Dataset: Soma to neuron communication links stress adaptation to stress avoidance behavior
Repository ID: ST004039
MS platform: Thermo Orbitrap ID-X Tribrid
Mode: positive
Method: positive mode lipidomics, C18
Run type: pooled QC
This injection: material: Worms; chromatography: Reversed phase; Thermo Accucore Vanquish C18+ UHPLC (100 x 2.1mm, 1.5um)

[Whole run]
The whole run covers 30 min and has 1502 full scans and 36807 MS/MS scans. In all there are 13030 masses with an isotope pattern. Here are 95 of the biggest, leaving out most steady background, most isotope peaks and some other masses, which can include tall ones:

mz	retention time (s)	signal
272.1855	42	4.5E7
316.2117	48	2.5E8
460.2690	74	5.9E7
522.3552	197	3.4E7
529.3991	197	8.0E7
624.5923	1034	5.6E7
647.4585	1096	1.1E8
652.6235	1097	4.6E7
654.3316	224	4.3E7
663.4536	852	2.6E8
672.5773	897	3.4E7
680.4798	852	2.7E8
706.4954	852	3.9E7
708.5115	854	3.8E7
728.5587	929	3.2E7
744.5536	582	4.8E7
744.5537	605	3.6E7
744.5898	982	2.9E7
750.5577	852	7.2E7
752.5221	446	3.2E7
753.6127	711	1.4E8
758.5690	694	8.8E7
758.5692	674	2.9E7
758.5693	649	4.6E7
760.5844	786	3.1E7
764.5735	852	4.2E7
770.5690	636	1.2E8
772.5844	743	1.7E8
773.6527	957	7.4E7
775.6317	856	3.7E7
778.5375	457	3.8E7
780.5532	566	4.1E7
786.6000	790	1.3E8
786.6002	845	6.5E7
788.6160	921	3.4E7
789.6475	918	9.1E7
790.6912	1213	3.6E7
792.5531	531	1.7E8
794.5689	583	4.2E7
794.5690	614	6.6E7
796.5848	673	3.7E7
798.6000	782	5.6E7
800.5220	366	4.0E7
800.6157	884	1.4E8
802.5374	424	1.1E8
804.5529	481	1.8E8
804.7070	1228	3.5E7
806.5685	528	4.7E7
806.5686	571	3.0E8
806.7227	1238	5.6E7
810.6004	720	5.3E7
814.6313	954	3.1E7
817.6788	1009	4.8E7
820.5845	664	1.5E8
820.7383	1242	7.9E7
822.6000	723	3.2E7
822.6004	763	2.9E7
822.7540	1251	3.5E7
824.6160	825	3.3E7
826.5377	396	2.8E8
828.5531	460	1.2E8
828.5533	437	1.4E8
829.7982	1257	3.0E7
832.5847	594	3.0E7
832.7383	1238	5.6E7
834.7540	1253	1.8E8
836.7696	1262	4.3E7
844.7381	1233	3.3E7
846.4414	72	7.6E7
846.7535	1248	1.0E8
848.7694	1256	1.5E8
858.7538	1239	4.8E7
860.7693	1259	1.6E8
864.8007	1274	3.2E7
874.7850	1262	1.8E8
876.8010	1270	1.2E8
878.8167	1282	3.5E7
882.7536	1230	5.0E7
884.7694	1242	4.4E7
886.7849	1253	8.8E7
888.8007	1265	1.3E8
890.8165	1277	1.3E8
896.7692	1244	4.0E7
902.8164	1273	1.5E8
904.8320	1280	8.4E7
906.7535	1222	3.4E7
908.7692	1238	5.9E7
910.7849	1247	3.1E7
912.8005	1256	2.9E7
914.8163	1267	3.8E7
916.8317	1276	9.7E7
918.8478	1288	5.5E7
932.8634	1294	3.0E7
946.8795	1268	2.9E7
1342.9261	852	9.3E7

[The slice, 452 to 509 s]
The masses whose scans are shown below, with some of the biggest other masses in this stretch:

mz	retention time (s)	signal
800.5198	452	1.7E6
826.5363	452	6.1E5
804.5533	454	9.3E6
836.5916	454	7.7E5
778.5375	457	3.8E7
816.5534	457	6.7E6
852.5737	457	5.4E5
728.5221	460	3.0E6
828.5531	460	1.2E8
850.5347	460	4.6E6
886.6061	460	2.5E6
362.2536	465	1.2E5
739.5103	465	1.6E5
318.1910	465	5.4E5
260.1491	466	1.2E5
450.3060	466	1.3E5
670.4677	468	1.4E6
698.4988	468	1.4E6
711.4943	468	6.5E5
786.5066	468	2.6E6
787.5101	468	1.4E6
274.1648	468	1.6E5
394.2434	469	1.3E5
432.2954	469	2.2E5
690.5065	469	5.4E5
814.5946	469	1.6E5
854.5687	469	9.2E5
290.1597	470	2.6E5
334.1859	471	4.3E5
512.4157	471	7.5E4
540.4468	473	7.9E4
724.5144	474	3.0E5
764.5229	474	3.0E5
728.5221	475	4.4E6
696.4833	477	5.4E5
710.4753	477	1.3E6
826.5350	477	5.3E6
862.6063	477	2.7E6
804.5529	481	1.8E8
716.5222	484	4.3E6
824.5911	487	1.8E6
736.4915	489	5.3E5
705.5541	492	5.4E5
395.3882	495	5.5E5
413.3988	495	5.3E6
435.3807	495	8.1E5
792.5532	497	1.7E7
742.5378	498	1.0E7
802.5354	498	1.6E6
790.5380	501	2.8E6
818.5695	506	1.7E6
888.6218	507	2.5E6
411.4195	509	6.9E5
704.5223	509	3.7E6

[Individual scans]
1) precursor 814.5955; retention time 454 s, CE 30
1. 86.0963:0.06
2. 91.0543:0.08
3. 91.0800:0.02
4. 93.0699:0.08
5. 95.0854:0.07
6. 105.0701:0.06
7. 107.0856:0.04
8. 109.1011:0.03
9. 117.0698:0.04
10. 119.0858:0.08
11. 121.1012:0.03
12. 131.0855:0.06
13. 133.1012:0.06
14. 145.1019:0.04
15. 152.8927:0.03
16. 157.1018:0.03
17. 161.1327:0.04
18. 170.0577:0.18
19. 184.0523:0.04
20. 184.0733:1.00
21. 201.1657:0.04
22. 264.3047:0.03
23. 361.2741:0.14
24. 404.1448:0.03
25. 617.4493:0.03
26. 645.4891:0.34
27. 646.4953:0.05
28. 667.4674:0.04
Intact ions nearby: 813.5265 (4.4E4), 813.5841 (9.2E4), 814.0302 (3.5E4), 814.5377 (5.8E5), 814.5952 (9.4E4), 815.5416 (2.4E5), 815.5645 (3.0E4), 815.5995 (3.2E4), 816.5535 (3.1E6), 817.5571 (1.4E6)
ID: Tentatively the lipid PS 39:1 (C45H86NO10P, [M+H-H2O]+). A better scan would help confirm this. The spectrum may be mixed.
Assigned peaks: 667.4674 = C38H68O7P+ (loss of C7H17NO2); 361.2741 = C23H37O3+; 184.0733 = C5H15NO4P+; 170.0577 = C4H13NO4P+; 161.1327 = C12H17+; 133.1012 = C10H13+; 131.0855 = C10H11+; 119.0858 = C9H11+; 117.0698 = C9H9+; 105.0701 = C8H9+; 95.0854 = C7H11+; 93.0699 = C7H9+; 91.0543 = C7H7+; 86.0963 = C5H12N+

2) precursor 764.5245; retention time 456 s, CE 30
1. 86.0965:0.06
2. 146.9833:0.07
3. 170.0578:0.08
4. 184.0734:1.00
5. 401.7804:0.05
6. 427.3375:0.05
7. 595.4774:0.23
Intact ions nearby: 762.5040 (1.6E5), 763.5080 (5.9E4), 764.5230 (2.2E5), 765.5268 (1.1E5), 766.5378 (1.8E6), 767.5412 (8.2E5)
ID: Tentatively CCC=CCC=CCC=CCCCCCCCC(=O)OC(COC(=O)CCCCC=CCC=CCC=CCCCCC)COP(=O)(O)OCCN(C)C or a related isomer (C43H74NO8P, [M+H]+). Class: Glycerophospholipids.
Assigned peaks: 184.0734 = C5H15NO4P+; 170.0578 = C4H13NO4P+; 146.9833 = C4H4O4P+; 86.0965 = C5H12N+

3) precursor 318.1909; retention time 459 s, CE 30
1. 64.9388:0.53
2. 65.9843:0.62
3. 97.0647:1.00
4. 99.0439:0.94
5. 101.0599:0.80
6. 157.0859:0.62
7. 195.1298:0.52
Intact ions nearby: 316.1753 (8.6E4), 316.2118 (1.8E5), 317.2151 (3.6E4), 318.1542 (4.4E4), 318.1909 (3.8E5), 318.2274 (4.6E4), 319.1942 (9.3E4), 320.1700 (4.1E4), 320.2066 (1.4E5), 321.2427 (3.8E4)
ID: Tentative composition C15H28NO6+. A better scan would help confirm this.
Assigned peaks: 157.0859 = C8H13O3+ (loss of C7H15NO3); 101.0599 = C5H9O2+; 99.0439 = C5H7O2+; 97.0647 = C6H9O+

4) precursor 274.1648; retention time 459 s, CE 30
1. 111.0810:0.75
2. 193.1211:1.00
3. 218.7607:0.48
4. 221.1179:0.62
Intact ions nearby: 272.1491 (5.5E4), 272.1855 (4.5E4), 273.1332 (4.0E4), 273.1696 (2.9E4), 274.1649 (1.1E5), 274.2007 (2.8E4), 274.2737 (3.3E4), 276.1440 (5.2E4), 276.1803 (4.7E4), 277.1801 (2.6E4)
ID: Tentative composition C13H24NO5+.
Assigned peaks: 193.1211 = C12H17O2+; 111.0810 = C7H11O+ (loss of C6H13NO4)

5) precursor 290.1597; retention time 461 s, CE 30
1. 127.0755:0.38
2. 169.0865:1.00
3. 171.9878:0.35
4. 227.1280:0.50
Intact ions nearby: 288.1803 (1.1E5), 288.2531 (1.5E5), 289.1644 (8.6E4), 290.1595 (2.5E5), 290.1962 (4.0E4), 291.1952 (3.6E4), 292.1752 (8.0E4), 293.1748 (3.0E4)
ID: C13H24NO6+; most likely C13H20O6 as [M+NH4]+. No structure assigned. A better scan would help confirm this.
Assigned peaks: 227.1280 = C12H19O4+ (loss of CH5NO2); 169.0865 = C9H13O3+ (loss of C4H11NO3); 127.0755 = C7H11O2+ (loss of C6H13NO4)

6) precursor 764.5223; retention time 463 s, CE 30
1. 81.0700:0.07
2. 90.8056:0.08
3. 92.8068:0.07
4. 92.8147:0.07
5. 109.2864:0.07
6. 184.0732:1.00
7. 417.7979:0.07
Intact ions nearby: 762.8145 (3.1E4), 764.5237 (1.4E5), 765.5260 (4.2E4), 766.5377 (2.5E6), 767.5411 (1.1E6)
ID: C43H75NO8P+; most likely C43H74NO8P as [M+H]+. No structure assigned. Class: Glycerophospholipids.
Assigned peaks: 184.0732 = C5H15NO4P+; 81.0700 = C6H9+

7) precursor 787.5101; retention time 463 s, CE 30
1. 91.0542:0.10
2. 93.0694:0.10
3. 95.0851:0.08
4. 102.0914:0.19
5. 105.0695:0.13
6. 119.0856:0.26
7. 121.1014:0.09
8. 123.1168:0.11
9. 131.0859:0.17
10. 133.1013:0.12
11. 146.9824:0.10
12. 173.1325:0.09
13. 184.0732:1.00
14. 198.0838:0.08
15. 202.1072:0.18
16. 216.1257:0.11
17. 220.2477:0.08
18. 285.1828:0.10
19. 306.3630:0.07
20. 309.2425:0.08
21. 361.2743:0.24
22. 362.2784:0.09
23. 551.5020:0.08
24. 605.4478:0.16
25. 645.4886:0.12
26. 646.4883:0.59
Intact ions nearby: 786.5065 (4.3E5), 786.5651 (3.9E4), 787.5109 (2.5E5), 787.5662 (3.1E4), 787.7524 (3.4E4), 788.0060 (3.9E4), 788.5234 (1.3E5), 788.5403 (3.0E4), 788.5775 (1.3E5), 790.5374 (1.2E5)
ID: Composition C45H73NO8P+; not identified further. Class: Glycerophospholipids. What was isolated is the M+1 isotope of that ion.

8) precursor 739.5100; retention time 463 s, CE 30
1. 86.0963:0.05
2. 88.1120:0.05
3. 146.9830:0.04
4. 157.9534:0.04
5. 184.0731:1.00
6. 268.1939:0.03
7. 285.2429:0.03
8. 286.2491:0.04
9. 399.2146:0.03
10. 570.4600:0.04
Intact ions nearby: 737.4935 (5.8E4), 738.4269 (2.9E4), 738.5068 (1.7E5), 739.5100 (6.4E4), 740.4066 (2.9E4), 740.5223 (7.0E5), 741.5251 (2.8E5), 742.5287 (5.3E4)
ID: Tentatively CCC=CCC=CCC=CCC=CCC=CCCCC(=O)OC(COC(=O)CCCCCCCCCCCCC)COP(=O)(O)OCCN(C)C or a related isomer (C41H72NO8P, [M+H]+). What was isolated is the M+1 isotope of that ion.

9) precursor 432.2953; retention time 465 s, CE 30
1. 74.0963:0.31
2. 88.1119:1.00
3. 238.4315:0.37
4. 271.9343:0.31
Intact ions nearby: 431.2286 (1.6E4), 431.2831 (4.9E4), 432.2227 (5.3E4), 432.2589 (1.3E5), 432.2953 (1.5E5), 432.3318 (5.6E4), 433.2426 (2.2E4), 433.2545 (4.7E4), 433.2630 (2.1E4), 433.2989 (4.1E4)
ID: Tentative composition C22H42NO7+. A better scan would help confirm this. The spectrum may be mixed.
Assigned peaks: 88.1119 = C5H14N+; 74.0963 = C4H12N+

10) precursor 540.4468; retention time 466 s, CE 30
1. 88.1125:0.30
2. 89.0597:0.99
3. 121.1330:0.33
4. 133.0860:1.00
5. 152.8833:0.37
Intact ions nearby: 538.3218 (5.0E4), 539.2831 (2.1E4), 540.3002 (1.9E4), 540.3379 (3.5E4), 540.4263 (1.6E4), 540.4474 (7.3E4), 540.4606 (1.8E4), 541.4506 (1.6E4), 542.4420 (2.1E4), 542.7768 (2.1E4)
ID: Tentative composition C28H62NO8+. The spectrum may be mixed.

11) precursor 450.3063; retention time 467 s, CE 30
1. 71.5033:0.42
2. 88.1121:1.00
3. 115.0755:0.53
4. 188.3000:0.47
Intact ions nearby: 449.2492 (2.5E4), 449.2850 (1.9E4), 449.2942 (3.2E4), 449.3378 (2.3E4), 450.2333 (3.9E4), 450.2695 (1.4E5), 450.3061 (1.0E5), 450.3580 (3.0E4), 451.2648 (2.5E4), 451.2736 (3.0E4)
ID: Tentative composition C22H44NO8+. Another ion of the same compound would help confirm this. The spectrum may be mixed.
Assigned peaks: 115.0755 = C6H11O2+; 88.1121 = C5H14N+

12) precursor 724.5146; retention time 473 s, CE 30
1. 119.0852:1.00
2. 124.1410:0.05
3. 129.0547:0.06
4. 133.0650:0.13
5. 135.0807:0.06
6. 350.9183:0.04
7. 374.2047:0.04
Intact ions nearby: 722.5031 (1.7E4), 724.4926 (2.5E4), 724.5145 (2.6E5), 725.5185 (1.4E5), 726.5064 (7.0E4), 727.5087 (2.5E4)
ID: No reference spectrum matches. Formula: undetermined. By mass alone: 129.0547 C6H9O3+, 119.0852 C9H11+.

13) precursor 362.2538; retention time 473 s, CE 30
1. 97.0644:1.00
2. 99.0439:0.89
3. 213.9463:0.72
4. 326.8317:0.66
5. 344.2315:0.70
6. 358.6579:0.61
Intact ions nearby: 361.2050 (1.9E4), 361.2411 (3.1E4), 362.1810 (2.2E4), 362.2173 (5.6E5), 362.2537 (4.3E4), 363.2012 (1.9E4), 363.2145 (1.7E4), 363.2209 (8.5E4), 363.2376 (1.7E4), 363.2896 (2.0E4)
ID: Tentative composition C18H36NO6+. A better scan would help confirm this. Some main peaks are unassigned, so the spectrum may be mixed. The spectrum may be mixed.

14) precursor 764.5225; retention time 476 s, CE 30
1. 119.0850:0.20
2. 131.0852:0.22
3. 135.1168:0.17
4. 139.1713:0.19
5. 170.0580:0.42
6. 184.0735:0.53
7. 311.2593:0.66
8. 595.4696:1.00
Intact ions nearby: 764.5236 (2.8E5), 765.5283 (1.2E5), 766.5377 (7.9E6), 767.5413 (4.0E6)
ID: Composition C43H75NO8P+; not identified further.
Assigned peaks: 311.2593 = C22H33N+•; 184.0735 = C5H15NO4P+; 170.0580 = C4H13NO4P+; 135.1168 = C10H15+; 131.0852 = C10H11+; 119.0850 = C9H11+

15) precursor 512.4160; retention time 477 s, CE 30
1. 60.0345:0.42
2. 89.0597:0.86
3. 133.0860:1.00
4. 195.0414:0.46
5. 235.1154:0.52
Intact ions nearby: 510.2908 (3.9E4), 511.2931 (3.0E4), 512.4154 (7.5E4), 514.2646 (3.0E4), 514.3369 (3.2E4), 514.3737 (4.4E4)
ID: C26H58NO8+; most likely C26H54O8 as [M+NH4]+. No structure assigned.
Structure candidates for C26H54O8 [M+NH4]+, most likely first: Dodecylheptaglycol, CCCCCCCCCCCCOCCOCCOCCOCCOCCOCCOCCO 29%; CCCCCCOCCOCCOCCOCCOCCOCCOCCOCCCCCC 8%; CCCCCCCOCCOCCOCCOCCOCCOCCOCCOCCCCC 7%; none of these 56%
Assigned peaks: 133.0860 = C6H13O3+; 89.0597 = C4H9O2+

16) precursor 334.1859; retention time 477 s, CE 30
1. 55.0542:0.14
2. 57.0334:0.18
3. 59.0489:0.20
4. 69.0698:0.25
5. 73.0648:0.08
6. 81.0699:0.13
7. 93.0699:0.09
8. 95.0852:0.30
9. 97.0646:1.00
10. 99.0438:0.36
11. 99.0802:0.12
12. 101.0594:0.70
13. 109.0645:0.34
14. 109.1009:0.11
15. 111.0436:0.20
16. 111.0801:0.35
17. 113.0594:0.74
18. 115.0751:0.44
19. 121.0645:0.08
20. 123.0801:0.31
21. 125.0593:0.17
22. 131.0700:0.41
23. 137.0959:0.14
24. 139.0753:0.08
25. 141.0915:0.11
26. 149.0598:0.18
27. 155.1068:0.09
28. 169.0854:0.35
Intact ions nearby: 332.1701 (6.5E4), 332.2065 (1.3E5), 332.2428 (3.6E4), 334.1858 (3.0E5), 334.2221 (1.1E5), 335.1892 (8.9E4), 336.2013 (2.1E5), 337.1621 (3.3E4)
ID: Composition C15H28NO7+; not identified further.
Assigned peaks: 169.0854 = C9H13O3+ (loss of C6H15NO4); 155.1068 = C9H15O2+ (loss of C6H13NO5); 149.0598 = C9H9O2+; 141.0915 = C8H13O2+ (loss of C7H15NO5); 139.0753 = C8H11O2+ (loss of C7H17NO5); 137.0959 = C9H13O+ (loss of C6H15NO6); 131.0700 = C6H11O3+; 125.0593 = C7H9O2+; 123.0801 = C8H11O+; 121.0645 = C8H9O+; 115.0751 = C6H11O2+; 113.0594 = C6H9O2+; 111.0801 = C7H11O+; 111.0436 = C6H7O2+; 109.1009 = C8H13+; 109.0645 = C7H9O+; 101.0594 = C5H9O2+; 99.0802 = C6H11O+; 99.0438 = C5H7O2+; 97.0646 = C6H9O+; 95.0852 = C7H11+; 93.0699 = C7H9+; 81.0699 = C6H9+; 73.0648 = C4H9O+; 69.0698 = C5H9+; 59.0489 = C3H7O+; 57.0334 = C3H5O+; 55.0542 = C4H7+

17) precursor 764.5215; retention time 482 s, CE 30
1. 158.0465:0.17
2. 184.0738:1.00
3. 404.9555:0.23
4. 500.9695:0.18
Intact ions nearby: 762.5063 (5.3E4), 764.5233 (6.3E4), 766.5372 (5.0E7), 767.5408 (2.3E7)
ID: Composition C41H76NNaO8P+; not identified further. Class: Glycerophospholipids. Another ion of the same compound would help confirm this.

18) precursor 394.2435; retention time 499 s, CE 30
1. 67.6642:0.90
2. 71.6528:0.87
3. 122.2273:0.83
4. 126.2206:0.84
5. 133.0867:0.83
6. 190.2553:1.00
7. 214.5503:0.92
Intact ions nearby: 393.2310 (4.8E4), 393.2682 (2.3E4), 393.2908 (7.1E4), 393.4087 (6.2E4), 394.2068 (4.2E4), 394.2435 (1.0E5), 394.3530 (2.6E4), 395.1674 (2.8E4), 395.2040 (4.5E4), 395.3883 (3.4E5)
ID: Tentative composition C18H36NO8+. Another ion of the same compound would help confirm this. Some main peaks are unassigned, so the spectrum may be mixed.

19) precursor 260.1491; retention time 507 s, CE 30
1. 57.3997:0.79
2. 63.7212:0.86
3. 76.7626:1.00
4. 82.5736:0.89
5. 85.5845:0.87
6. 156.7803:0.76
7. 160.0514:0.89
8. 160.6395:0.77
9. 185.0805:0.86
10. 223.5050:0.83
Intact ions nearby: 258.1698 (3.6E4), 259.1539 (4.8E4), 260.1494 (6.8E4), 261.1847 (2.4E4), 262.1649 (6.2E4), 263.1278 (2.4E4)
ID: Tentative composition C12H22NO5+. A better scan would help confirm this. Some main peaks are unassigned, so the spectrum may be mixed.

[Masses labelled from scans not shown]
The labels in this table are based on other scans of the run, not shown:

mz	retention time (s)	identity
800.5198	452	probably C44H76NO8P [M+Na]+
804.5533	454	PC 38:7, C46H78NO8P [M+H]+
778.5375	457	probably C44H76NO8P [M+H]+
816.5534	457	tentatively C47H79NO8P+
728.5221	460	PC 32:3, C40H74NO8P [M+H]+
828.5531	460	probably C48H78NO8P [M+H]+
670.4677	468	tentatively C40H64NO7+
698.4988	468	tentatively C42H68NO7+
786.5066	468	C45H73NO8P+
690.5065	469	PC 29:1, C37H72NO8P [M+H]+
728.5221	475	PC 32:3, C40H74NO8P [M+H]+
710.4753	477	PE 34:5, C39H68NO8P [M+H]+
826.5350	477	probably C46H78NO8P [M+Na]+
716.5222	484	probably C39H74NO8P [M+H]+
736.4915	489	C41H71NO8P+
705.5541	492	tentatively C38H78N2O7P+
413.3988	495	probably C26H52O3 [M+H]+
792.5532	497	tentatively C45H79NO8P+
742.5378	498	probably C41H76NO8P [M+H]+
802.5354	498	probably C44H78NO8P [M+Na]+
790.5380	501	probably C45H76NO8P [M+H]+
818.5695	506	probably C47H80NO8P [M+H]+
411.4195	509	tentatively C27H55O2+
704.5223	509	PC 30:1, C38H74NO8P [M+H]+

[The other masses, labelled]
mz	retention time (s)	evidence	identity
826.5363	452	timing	probably [M+Na]+ of the molecule that gives 804.5533 (PC 38:7)
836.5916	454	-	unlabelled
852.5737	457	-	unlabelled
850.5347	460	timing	probably [M+Na]+ of the molecule that gives 828.5531 (C48H78NO8P)
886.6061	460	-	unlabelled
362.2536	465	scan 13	tentatively C18H36NO6+ (the spectrum may be mixed)
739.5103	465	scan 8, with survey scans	probably an isotope peak of 738.5061
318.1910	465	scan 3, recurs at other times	tentatively C15H28NO6+ (perhaps background, or a peak's tail)
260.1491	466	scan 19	tentatively C12H22NO5+ (the spectrum may be mixed)
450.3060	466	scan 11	tentatively C22H44NO8+ (the spectrum may be mixed)
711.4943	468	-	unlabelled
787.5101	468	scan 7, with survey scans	probably an isotope peak of 786.5066
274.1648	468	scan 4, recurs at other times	tentatively C13H24NO5+ (perhaps background, or a peak's tail)
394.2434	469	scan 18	tentatively C18H36NO8+ (the spectrum may be mixed)
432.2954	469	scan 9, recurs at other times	tentatively C22H42NO7+ (the spectrum may be mixed) (perhaps background, or a peak's tail)
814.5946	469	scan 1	tentatively PS 39:1, C45H86NO10P [M+H-H2O]+ (the spectrum may be mixed)
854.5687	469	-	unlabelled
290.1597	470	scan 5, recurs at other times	probably C13H20O6 [M+NH4]+ (perhaps background, or a peak's tail)
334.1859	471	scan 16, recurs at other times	C15H28NO7+ (perhaps background, or a peak's tail)
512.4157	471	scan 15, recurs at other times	probably C26H54O8 [M+NH4]+ (perhaps background, or a peak's tail)
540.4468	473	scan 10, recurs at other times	tentatively C28H62NO8+ (the spectrum may be mixed) (perhaps background, or a peak's tail)
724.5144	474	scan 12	unlabelled
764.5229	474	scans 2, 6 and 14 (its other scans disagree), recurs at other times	tentatively CCC=CCC=CCC=CCCCCCCCC(=O)OC(COC(=O)CCCCC=CCC=CCC=CCCCCC)COP(=O)(O)OCCN(C)C or an isomer, C43H74NO8P [M+H]+ (perhaps background, or a peak's tail)
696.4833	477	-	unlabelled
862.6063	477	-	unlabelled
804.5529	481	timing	probably [M+H]+ of the molecule that gives 826.5350 (C46H78NO8P)
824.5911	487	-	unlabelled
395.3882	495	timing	probably [M+H-H2O]+ of the molecule that gives 413.3988 (C26H52O3)
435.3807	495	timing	probably [M+Na]+ of the molecule that gives 413.3988 (C26H52O3)
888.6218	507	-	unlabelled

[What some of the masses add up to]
- At 454 s, 2 masses probably come from one molecule, PC 38:7 (C46H78NO8P): 804.5533 [M+H]+ and 826.5363 [M+Na]+.
- At 460 s, 2 masses probably come from one molecule, C48H78NO8P: 828.5531 [M+H]+ and 850.5347 [M+Na]+.
- At 477 s, 2 masses probably come from one molecule, C46H78NO8P: 826.5350 [M+Na]+ and 804.5529 [M+H]+.
- At 495 s, 3 masses probably come from one molecule, C26H52O3: 413.3988 [M+H]+, 435.3807 [M+Na]+ and 395.3882 [M+H-H2O]+.